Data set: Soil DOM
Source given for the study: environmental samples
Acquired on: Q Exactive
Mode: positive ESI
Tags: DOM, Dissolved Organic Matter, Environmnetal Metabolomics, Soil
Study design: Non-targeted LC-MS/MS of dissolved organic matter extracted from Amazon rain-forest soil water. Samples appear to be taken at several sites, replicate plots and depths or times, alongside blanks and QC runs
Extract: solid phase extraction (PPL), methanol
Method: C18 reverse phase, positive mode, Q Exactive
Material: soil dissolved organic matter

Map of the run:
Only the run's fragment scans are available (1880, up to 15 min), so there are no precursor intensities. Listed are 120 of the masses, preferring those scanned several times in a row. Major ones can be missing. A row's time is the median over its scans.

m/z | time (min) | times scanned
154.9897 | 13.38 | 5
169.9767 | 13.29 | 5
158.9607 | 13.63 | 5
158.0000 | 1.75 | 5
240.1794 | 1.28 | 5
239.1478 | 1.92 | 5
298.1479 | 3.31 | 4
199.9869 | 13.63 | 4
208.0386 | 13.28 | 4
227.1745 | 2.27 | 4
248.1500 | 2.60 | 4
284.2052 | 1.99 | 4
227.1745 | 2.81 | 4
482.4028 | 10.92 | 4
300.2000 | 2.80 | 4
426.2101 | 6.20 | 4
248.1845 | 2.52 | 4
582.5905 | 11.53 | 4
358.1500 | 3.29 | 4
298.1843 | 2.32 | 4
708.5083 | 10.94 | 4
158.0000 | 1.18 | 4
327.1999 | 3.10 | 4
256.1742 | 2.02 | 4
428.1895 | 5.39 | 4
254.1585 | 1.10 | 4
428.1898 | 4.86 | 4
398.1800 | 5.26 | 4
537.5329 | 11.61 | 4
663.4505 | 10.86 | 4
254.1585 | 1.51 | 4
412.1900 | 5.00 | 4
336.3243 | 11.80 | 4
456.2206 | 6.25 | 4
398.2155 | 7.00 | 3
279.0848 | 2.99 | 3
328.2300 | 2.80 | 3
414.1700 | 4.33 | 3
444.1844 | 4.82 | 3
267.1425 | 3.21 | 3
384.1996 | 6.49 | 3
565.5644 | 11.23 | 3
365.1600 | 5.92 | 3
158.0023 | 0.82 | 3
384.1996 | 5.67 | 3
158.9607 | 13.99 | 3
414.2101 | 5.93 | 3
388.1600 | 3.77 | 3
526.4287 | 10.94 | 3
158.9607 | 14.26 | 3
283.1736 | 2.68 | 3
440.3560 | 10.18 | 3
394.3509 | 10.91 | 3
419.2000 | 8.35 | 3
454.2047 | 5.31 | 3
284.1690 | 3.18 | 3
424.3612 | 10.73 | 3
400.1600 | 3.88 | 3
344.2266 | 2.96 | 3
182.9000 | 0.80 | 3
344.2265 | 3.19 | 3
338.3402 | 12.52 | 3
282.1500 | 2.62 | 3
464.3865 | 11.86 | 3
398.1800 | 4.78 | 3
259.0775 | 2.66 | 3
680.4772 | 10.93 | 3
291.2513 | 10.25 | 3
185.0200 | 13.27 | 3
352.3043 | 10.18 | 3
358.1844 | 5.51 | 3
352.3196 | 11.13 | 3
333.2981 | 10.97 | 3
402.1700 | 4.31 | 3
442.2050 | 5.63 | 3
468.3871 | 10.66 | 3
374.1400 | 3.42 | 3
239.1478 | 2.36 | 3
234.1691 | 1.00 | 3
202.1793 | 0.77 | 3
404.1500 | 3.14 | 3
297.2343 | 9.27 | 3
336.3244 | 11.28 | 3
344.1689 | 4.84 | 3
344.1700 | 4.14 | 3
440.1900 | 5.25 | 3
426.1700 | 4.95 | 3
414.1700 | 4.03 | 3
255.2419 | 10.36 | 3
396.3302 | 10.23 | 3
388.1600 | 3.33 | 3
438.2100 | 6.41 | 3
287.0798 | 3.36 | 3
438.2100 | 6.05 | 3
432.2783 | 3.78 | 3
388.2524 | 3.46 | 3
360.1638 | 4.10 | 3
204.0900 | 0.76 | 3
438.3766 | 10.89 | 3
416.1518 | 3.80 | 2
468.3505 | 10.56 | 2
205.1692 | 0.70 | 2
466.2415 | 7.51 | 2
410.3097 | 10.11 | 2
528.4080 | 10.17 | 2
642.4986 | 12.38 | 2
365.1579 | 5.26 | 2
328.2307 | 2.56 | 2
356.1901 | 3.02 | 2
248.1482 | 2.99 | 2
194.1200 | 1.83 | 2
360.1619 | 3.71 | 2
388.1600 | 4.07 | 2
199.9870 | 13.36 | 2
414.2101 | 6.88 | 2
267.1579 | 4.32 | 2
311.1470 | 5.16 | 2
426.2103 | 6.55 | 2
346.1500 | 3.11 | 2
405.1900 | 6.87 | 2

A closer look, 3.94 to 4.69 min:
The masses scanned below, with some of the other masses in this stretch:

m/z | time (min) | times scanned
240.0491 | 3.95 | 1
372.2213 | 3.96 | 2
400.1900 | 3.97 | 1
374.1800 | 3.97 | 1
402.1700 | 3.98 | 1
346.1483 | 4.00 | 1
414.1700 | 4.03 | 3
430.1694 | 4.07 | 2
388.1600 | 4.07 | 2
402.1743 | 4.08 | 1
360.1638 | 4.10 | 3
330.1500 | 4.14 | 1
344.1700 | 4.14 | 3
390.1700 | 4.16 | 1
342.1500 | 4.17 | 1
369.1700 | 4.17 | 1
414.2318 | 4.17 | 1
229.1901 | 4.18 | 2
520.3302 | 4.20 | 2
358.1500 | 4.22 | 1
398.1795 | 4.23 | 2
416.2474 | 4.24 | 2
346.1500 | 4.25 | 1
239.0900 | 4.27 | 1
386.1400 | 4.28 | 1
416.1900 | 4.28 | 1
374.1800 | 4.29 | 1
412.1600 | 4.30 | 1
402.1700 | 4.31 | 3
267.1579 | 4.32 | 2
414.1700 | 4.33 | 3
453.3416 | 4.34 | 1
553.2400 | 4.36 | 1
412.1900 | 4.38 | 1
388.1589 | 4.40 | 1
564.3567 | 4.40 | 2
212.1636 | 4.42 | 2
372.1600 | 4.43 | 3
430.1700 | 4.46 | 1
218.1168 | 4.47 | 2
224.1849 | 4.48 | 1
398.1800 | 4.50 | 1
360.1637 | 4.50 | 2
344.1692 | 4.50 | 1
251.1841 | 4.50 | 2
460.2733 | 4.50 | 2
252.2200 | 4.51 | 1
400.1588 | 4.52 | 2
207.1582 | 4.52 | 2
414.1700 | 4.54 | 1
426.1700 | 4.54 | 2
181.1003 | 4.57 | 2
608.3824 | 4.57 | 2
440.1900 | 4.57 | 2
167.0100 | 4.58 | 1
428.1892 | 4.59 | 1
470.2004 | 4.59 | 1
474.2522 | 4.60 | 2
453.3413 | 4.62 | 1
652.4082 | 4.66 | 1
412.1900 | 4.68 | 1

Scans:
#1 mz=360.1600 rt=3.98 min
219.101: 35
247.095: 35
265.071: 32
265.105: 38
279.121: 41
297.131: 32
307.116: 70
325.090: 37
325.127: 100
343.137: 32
No formula scored well. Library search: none.

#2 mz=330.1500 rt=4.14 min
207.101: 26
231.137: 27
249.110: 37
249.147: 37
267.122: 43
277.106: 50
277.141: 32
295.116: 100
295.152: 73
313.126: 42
No formula scored well. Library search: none.

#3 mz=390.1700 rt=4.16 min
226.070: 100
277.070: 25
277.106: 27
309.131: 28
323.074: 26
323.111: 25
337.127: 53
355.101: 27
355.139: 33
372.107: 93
No formula scored well. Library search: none.

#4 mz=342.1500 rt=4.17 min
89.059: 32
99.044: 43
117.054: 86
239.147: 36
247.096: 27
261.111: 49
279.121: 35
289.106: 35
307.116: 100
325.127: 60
Probably not a sample metabolite as such: calcium adduct ion, CaC16H29NO2Cl+. Estimated probability 0.55.

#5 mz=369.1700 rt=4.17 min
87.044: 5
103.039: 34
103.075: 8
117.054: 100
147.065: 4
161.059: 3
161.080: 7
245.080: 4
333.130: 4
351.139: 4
Fragments with one fitting formula: 117.054 C5H9O3+, 103.075 C5H11O2+, 103.039 C4H7O3+. Candidate ion formulas, none certain: C19H29O5S+, score 0.28. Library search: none.

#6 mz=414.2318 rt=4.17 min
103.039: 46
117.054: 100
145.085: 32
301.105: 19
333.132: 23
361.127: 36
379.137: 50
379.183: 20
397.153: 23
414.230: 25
Tentatively COC(=O)CCOCCOCCOCCOCCOCCOCC(=O)OC or a related isomer (C17H32O10, [M+NH4]+). Some main peaks are unassigned, so the spectrum may be mixed.

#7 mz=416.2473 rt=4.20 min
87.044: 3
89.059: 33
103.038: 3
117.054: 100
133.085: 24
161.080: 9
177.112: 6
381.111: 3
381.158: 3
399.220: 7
Tentatively COC(=O)COCCOCCOCCOCCOCCOCCOCCO or a related isomer (C17H34O10, [M+NH4]+). Estimated probability 0.52. Class: Carboxylic acids and derivatives.
Peak assignments:
399.220: C17H35O10+ loss of NH3
177.112: C8H17O4+
161.080: C7H13O4+
133.085: C6H13O3+
117.054: C5H9O3+
89.059: C4H9O2+
Structure candidates for C17H34O10 [M+NH4]+, most likely first:
COC(=O)COCCOCCOCCOCCOCCOCCOCCO: 0.38
none of these: 0.62

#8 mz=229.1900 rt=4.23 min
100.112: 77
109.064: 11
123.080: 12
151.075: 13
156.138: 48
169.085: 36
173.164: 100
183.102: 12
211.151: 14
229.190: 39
[M+H]+ of C12H24N2O2; best candidate, uncertain: N-[6-(propanoylamino)hexyl]propanamide, CCC(=O)NCCCCCCNC(=O)CC. Estimated probability 0.69. Class: Carboxylic acids and derivatives. A better scan would help confirm this.
Peak assignments:
229.190: C12H25N2O2+ (precursor)
173.164: C9H21N2O+ loss of C3H4O
156.138: C9H18NO+ loss of C3H7NO
123.080: C8H11O+
109.064: C7H9O+
100.112: C6H14N+
Structure candidates for C12H24N2O2 [M+H]+, most likely first:
N-[6-(propanoylamino)hexyl]propanamide, CCC(=O)NCCCCCCNC(=O)CC: 0.69
none of these: 0.31

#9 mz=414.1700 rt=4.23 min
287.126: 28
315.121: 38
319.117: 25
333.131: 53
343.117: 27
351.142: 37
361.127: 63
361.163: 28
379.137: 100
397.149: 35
Likely metal adduct ion. Estimated probability 0.71.

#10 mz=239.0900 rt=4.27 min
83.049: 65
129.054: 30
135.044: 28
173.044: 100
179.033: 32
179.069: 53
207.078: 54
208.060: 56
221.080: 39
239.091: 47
Likely formula C12H14O5 ([M+H]+, ion C12H15O5+). Estimated probability 0.93.
Peak assignments:
239.091: C12H15O5+ (precursor)
221.080: C12H13O4+ loss of H2O
179.069: C10H11O3+ loss of C2H4O2
179.033: C9H7O4+ loss of C3H8O
173.044: C7H9O5+ loss of C5H6
135.044: C8H7O2+
129.054: C6H9O3+
83.049: C5H7O+
Structure candidates for C12H14O5 [M+H]+, most likely first:
trichodion, CC=CC1OC2=C(C(=O)CC(C)O2)C(=O)C1O: 0.16
none of these: 0.84

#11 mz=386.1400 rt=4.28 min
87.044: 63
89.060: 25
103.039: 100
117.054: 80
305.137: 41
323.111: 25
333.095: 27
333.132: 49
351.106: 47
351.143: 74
Fragments with one fitting formula: 117.054 C5H9O3+, 103.039 C4H7O3+, 89.060 C4H9O2+, 87.044 C4H7O2+. No formula scored well. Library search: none.

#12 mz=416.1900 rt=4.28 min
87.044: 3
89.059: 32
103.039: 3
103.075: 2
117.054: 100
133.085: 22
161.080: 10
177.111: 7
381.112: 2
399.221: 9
Tentative composition C19H30NO9+. Estimated probability 0.56.
Peak assignments:
177.111: C8H17O4+
161.080: C7H13O4+
133.085: C6H13O3+
117.054: C5H9O3+
89.059: C4H9O2+
Structure candidates for C19H26O9 [M+NH4]+, most likely first:
COC(=O)COCCOCCOCCOCCOC(=O)C(=O)c1ccccc1: 0.31
none of these: 0.69

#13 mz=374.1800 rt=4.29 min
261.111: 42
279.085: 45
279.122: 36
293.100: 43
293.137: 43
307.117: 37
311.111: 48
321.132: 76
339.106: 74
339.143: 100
Likely formula C17H24O8 ([M+NH4]+, ion C17H28NO8+). Estimated probability 0.97.
Peak assignments:
339.143: C17H23O7+ loss of H2O + NH3
321.132: C17H21O6+ loss of 2 H2O + NH3
311.111: C15H19O7+
307.117: C16H19O6+
293.137: C16H21O5+
293.100: C15H17O6+
279.122: C15H19O5+
279.085: C14H15O6+
261.111: C15H17O4+

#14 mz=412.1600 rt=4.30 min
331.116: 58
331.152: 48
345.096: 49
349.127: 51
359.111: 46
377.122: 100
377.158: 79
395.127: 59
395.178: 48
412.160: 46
Tentative composition C19H26NO9+. A better scan would help confirm this. Estimated probability 0.68.
Peak assignments:
412.160: C19H26NO9+ (precursor)
377.122: C19H21O8+ loss of H2O + NH3
359.111: C19H19O7+ loss of 2 H2O + NH3
349.127: C18H21O7+ loss of CH5NO2
345.096: C18H17O7+
331.116: C18H19O6+

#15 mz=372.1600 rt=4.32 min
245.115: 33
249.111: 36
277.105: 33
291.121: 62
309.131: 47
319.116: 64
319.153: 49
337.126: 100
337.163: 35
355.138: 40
No formula scored well. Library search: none.

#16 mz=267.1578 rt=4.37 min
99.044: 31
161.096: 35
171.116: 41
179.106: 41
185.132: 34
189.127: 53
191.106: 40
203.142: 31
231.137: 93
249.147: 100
The ion is C15H23O4+. Estimated probability 1.00.
Peak assignments:
249.147: C15H21O3+ loss of H2O
231.137: C15H19O2+ loss of 2 H2O
203.142: C14H19O+ loss of CH2O2 + H2O
191.106: C12H15O2+ loss of C3H8O2
189.127: C13H17O+ loss of C2H6O3
185.132: C14H17+
179.106: C11H15O2+ loss of C4H8O2
171.116: C13H15+
161.096: C11H13O+
99.044: C5H7O2+

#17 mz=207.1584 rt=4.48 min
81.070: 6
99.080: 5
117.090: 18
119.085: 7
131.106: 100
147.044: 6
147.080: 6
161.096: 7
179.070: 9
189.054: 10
Likely formula C10H22O4 ([M+H]+, ion C10H23O4+). Estimated probability 0.97. Class: Organooxygen compounds.
Peak assignments:
131.106: C7H15O2+ loss of C3H8O2
119.085: C9H11+
117.090: C6H13O2+ loss of C4H10O2
99.080: C6H11O+
81.070: C6H9+

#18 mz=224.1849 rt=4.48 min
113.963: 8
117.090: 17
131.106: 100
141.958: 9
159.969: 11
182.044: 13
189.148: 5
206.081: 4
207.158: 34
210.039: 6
Appears at about the same time as scan 17, and the two masses fit one molecule, C10H22O4, as [M+H]+ there and [M+NH4]+ here. The ion is then C10H26NO4+.
Peak assignments:
207.158: C10H23O4+ loss of NH3
189.148: C10H21O3+ loss of H2O + NH3
131.106: C7H15O2+
117.090: C6H13O2+
Structure candidates for C10H22O4 [M+NH4]+, most likely first:
COCC(C)OCC(C)OCC(C)O: 0.14
3-[3-(3-methoxypropoxy)propoxy]propan-1-ol, COCCCOCCCOCCCO: 0.05
none of these: 0.81

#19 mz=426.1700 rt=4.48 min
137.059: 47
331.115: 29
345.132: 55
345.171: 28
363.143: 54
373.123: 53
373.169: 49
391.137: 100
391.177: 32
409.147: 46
Fragments with one fitting formula: 137.059 C8H9O2+. No formula scored well. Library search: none.

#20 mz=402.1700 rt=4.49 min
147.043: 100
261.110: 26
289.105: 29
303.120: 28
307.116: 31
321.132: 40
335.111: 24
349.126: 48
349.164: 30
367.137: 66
Probably not a sample metabolite as such: calcium adduct ion, CaC13H34N2O7S+. Estimated probability 0.70.

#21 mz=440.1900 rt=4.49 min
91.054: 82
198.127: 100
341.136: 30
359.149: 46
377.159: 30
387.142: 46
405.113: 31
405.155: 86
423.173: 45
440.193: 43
Tentative composition C21H30NO9+. Estimated probability 0.57.
Peak assignments:
440.193: C21H30NO9+ (precursor)
387.142: C21H23O7+ loss of 2 H2O + NH3
377.159: C20H25O7+ loss of CH5NO2
341.136: C20H21O5+
198.127: C14H16N+
91.054: C7H7+

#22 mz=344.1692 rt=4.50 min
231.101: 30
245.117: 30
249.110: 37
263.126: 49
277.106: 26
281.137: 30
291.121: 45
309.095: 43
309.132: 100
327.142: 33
Likely formula C16H22O7 ([M+NH4]+, ion C16H26NO7+). Estimated probability 0.98.
Peak assignments:
327.142: C16H23O7+ loss of NH3
309.132: C16H21O6+ loss of H2O + NH3
291.121: C16H19O5+ loss of 2 H2O + NH3
281.137: C15H21O5+ loss of CH5NO2
277.106: C15H17O5+
263.126: C15H19O4+
249.110: C14H17O4+
245.117: C15H17O3+
231.101: C14H15O3+

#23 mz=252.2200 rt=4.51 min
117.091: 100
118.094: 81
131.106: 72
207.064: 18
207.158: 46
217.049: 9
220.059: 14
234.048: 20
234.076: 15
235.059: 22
No formula scored well. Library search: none.

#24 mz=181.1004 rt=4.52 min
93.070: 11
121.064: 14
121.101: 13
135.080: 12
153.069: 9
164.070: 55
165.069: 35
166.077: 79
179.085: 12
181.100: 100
Tentative composition C14H13+. Possibly formed in the source. Estimated probability 0.80.
Peak assignments:
181.100: C14H13+ (precursor)
166.077: C13H10+•
165.069: C13H9+ loss of CH4
153.069: C12H9+ loss of C2H4
93.070: C7H9+ loss of C7H4

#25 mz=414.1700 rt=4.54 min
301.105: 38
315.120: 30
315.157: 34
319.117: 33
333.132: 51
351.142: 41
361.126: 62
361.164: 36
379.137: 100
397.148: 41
Likely metal adduct ion. A better scan would help confirm this. Estimated probability 0.62.

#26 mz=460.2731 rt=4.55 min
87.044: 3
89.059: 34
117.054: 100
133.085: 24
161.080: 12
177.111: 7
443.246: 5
[M+NH4]+ of C19H38O11, probably COC(=O)COCCOCCOCCOCCOCCOCCOCCOCCO. Estimated probability 0.74. Class: Carboxylic acids and derivatives.
Peak assignments:
443.246: C19H39O11+ loss of NH3
177.111: C8H17O4+
161.080: C7H13O4+
133.085: C6H13O3+
117.054: C5H9O3+
89.059: C4H9O2+
Structure candidates for C19H38O11 [M+NH4]+, most likely first:
COC(=O)COCCOCCOCCOCCOCCOCCOCCOCCO: 0.74
O=C(O)CCOCCOCCOCCOCCOCCOCCOCCOCCO: 0.05
none of these: 0.21

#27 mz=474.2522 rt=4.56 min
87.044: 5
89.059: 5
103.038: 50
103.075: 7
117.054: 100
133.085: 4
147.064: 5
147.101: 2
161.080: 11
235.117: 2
[M+NH4]+ of C19H36O12, probably COC(=O)COCCOCCOCCOCCOCCOCCOCCOCC(=O)O. Estimated probability 0.72. Class: Carboxylic acids and derivatives.
Peak assignments:
161.080: C7H13O4+
147.064: C6H11O4+
117.054: C5H9O3+
103.075: C5H11O2+
103.038: C4H7O3+
89.059: C4H9O2+
87.044: C4H7O2+
Structure candidates for C19H36O12 [M+NH4]+, most likely first:
COC(=O)COCCOCCOCCOCCOCCOCCOCCOCC(=O)O: 0.72
none of these: 0.28

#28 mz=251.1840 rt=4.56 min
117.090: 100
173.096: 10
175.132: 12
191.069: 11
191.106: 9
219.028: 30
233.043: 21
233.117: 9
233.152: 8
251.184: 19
Likely formula C12H26O5 ([M+H]+, ion C12H27O5+). Estimated probability 0.93. Class: Organooxygen compounds. A better scan would help confirm this.
Peak assignments:
251.184: C12H27O5+ (precursor)
175.132: C9H19O3+ loss of C3H8O2
117.090: C6H13O2+
Structure candidates for C12H26O5 [M+H]+, most likely first:
CC(O)COCC(C)OC(C)COCC(C)O: 0.26
Tetrapropylene glycol, CC(O)COC(C)COC(C)COC(C)CO: 0.16
CC(O)COC(C)COCC(C)OCC(C)O: 0.15
1-[2-[2-(2-hydroxypropoxy)propoxy]propoxy]propan-2-ol, CC(O)COCC(C)OCC(C)OCC(C)O: 0.08
3-[3-[3-(3-hydroxypropoxy)propoxy]propoxy]propan-1-ol, OCCCOCCCOCCCOCCCO: 0.08
none of these: 0.27

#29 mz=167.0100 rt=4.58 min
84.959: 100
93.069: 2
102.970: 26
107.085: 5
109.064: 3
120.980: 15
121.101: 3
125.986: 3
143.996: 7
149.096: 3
Probably not a sample metabolite as such: calcium adduct ion, CaC3H8N2O2Na+. Estimated probability 0.86.

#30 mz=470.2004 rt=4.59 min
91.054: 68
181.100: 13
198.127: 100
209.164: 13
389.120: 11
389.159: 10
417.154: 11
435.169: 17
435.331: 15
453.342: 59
Tentative composition C22H32NO10+. A better scan would help confirm this. Estimated probability 0.79.
Peak assignments:
389.159: C21H25O7+
198.127: C14H16N+
181.100: C14H13+
91.054: C7H7+

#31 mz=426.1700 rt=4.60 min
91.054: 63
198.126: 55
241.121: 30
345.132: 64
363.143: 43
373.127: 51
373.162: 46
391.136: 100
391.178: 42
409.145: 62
Neutral losses: NH3 to 409.145. Fragments with one fitting formula: 91.054 C7H7+. No formula scored well. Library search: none.

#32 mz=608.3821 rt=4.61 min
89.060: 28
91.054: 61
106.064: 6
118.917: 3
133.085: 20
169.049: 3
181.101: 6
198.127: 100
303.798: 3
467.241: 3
The ion is C26H58NO14+. Estimated probability 0.95. Class: Organooxygen compounds. A better scan would help confirm this.
Peak assignments:
198.127: C14H16N+
181.101: C14H13+
133.085: C6H13O3+
91.054: C7H7+
89.060: C4H9O2+

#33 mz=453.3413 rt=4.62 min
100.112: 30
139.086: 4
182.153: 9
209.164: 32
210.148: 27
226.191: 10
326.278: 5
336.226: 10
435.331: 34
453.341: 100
The ion is C24H45N4O4+. Estimated probability 1.00. Class: Lactams.
Peak assignments:
453.341: C24H45N4O4+ (precursor)
435.331: C24H43N4O3+ loss of H2O
336.226: C18H30N3O3+
326.278: C18H36N3O2+
226.191: C12H24N3O+
210.148: C12H20NO2+
209.164: C12H21N2O+
182.153: C11H20NO+
139.086: C7H11N2O+
100.112: C6H14N+

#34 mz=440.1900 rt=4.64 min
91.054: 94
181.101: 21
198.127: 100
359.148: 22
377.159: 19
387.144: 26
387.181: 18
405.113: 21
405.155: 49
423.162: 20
Tentative composition C21H30NO9+. Estimated probability 0.56.
Peak assignments:
423.162: C21H27O9+ loss of NH3
387.144: C21H23O7+ loss of 2 H2O + NH3
377.159: C20H25O7+ loss of CH5NO2
359.148: C20H23O6+
198.127: C14H16N+
181.101: C14H13+
91.054: C7H7+

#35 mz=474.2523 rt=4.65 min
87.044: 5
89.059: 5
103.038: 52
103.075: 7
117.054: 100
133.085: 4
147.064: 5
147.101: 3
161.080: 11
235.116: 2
[M+NH4]+ of C19H36O12, probably COC(=O)COCCOCCOCCOCCOCCOCCOCCOCC(=O)O. Estimated probability 0.72. Class: Carboxylic acids and derivatives.
Peak assignments:
161.080: C7H13O4+
147.064: C6H11O4+
117.054: C5H9O3+
103.075: C5H11O2+
103.038: C4H7O3+
89.059: C4H9O2+
87.044: C4H7O2+
Structure candidates for C19H36O12 [M+NH4]+, most likely first:
COC(=O)COCCOCCOCCOCCOCCOCCOCCOCC(=O)O: 0.72
none of these: 0.28

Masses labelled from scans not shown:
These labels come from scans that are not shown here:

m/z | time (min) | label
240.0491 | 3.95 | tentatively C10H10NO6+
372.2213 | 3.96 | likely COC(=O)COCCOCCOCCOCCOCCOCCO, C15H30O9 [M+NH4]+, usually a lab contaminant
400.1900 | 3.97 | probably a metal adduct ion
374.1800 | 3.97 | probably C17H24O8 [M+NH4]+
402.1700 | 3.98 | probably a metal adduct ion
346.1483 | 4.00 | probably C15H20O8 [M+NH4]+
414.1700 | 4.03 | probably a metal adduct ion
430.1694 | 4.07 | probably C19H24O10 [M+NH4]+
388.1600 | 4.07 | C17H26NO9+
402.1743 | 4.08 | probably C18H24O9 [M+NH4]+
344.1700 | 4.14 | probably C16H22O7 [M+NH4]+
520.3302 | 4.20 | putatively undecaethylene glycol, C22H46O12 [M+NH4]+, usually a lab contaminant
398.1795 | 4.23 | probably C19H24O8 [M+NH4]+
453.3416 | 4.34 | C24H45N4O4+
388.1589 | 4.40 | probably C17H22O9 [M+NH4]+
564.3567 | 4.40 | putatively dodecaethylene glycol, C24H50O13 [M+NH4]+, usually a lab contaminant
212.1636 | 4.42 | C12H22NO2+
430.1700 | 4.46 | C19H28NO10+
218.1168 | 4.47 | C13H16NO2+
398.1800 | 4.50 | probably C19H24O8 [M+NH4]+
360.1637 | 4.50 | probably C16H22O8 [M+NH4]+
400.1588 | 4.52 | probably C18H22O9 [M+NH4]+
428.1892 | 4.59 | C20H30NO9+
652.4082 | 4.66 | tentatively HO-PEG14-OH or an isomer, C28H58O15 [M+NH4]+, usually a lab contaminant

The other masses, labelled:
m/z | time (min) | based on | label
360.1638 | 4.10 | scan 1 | no label
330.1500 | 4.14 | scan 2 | no label
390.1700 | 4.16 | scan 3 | no label
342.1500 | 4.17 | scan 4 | probably a calcium adduct ion
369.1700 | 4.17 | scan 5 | no label
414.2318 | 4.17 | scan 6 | tentatively COC(=O)CCOCCOCCOCCOCCOCCOCC(=O)OC or an isomer, C17H32O10 [M+NH4]+ (the spectrum may be mixed), usually a lab contaminant
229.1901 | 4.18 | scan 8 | tentatively N-[6-(propanoylamino)hexyl]propanamide, C12H24N2O2 [M+H]+
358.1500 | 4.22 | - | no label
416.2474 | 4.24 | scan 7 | tentatively COC(=O)COCCOCCOCCOCCOCCOCCOCCO or an isomer, C17H34O10 [M+NH4]+, usually a lab contaminant
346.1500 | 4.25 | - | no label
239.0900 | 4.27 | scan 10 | probably C12H14O5 [M+H]+
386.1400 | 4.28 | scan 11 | no label
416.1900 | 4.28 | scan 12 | tentatively C19H30NO9+
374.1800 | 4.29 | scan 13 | probably C17H24O8 [M+NH4]+
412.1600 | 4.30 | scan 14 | tentatively C19H26NO9+
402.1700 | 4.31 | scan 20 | probably a calcium adduct ion
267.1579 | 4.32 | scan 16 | C15H23O4+
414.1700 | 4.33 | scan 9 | probably a metal adduct ion
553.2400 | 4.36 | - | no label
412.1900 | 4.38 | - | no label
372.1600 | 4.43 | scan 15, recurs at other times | no label (perhaps background, or a peak's tail)
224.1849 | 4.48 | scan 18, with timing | probably [M+NH4]+ of the molecule that gives 207.1582 (C10H22O4)
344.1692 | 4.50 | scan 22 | probably C16H22O7 [M+NH4]+
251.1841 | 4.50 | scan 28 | probably C12H26O5 [M+H]+
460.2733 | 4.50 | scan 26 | likely COC(=O)COCCOCCOCCOCCOCCOCCOCCOCCO, C19H38O11 [M+NH4]+, usually a lab contaminant
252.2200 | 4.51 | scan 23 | no label
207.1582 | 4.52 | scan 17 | probably C10H22O4 [M+H]+
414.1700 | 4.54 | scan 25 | probably a metal adduct ion
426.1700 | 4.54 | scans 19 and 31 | no label
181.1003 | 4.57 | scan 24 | tentatively C14H13+
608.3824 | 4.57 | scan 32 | probably C26H58NO14+, in a PEG-type series, so probably a contaminant
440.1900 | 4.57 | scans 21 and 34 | tentatively C21H30NO9+
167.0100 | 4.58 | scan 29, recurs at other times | probably a calcium adduct ion (perhaps background, or a peak's tail)
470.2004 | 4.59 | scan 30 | tentatively C22H32NO10+
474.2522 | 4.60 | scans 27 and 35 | likely COC(=O)COCCOCCOCCOCCOCCOCCOCCOCC(=O)O, C19H36O12 [M+NH4]+, usually a lab contaminant
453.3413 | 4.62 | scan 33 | C24H45N4O4+
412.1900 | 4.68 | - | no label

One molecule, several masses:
- At 4.52 min, 2 masses probably come from one molecule, C10H22O4: 207.1582 [M+H]+ and 224.1849 [M+NH4]+.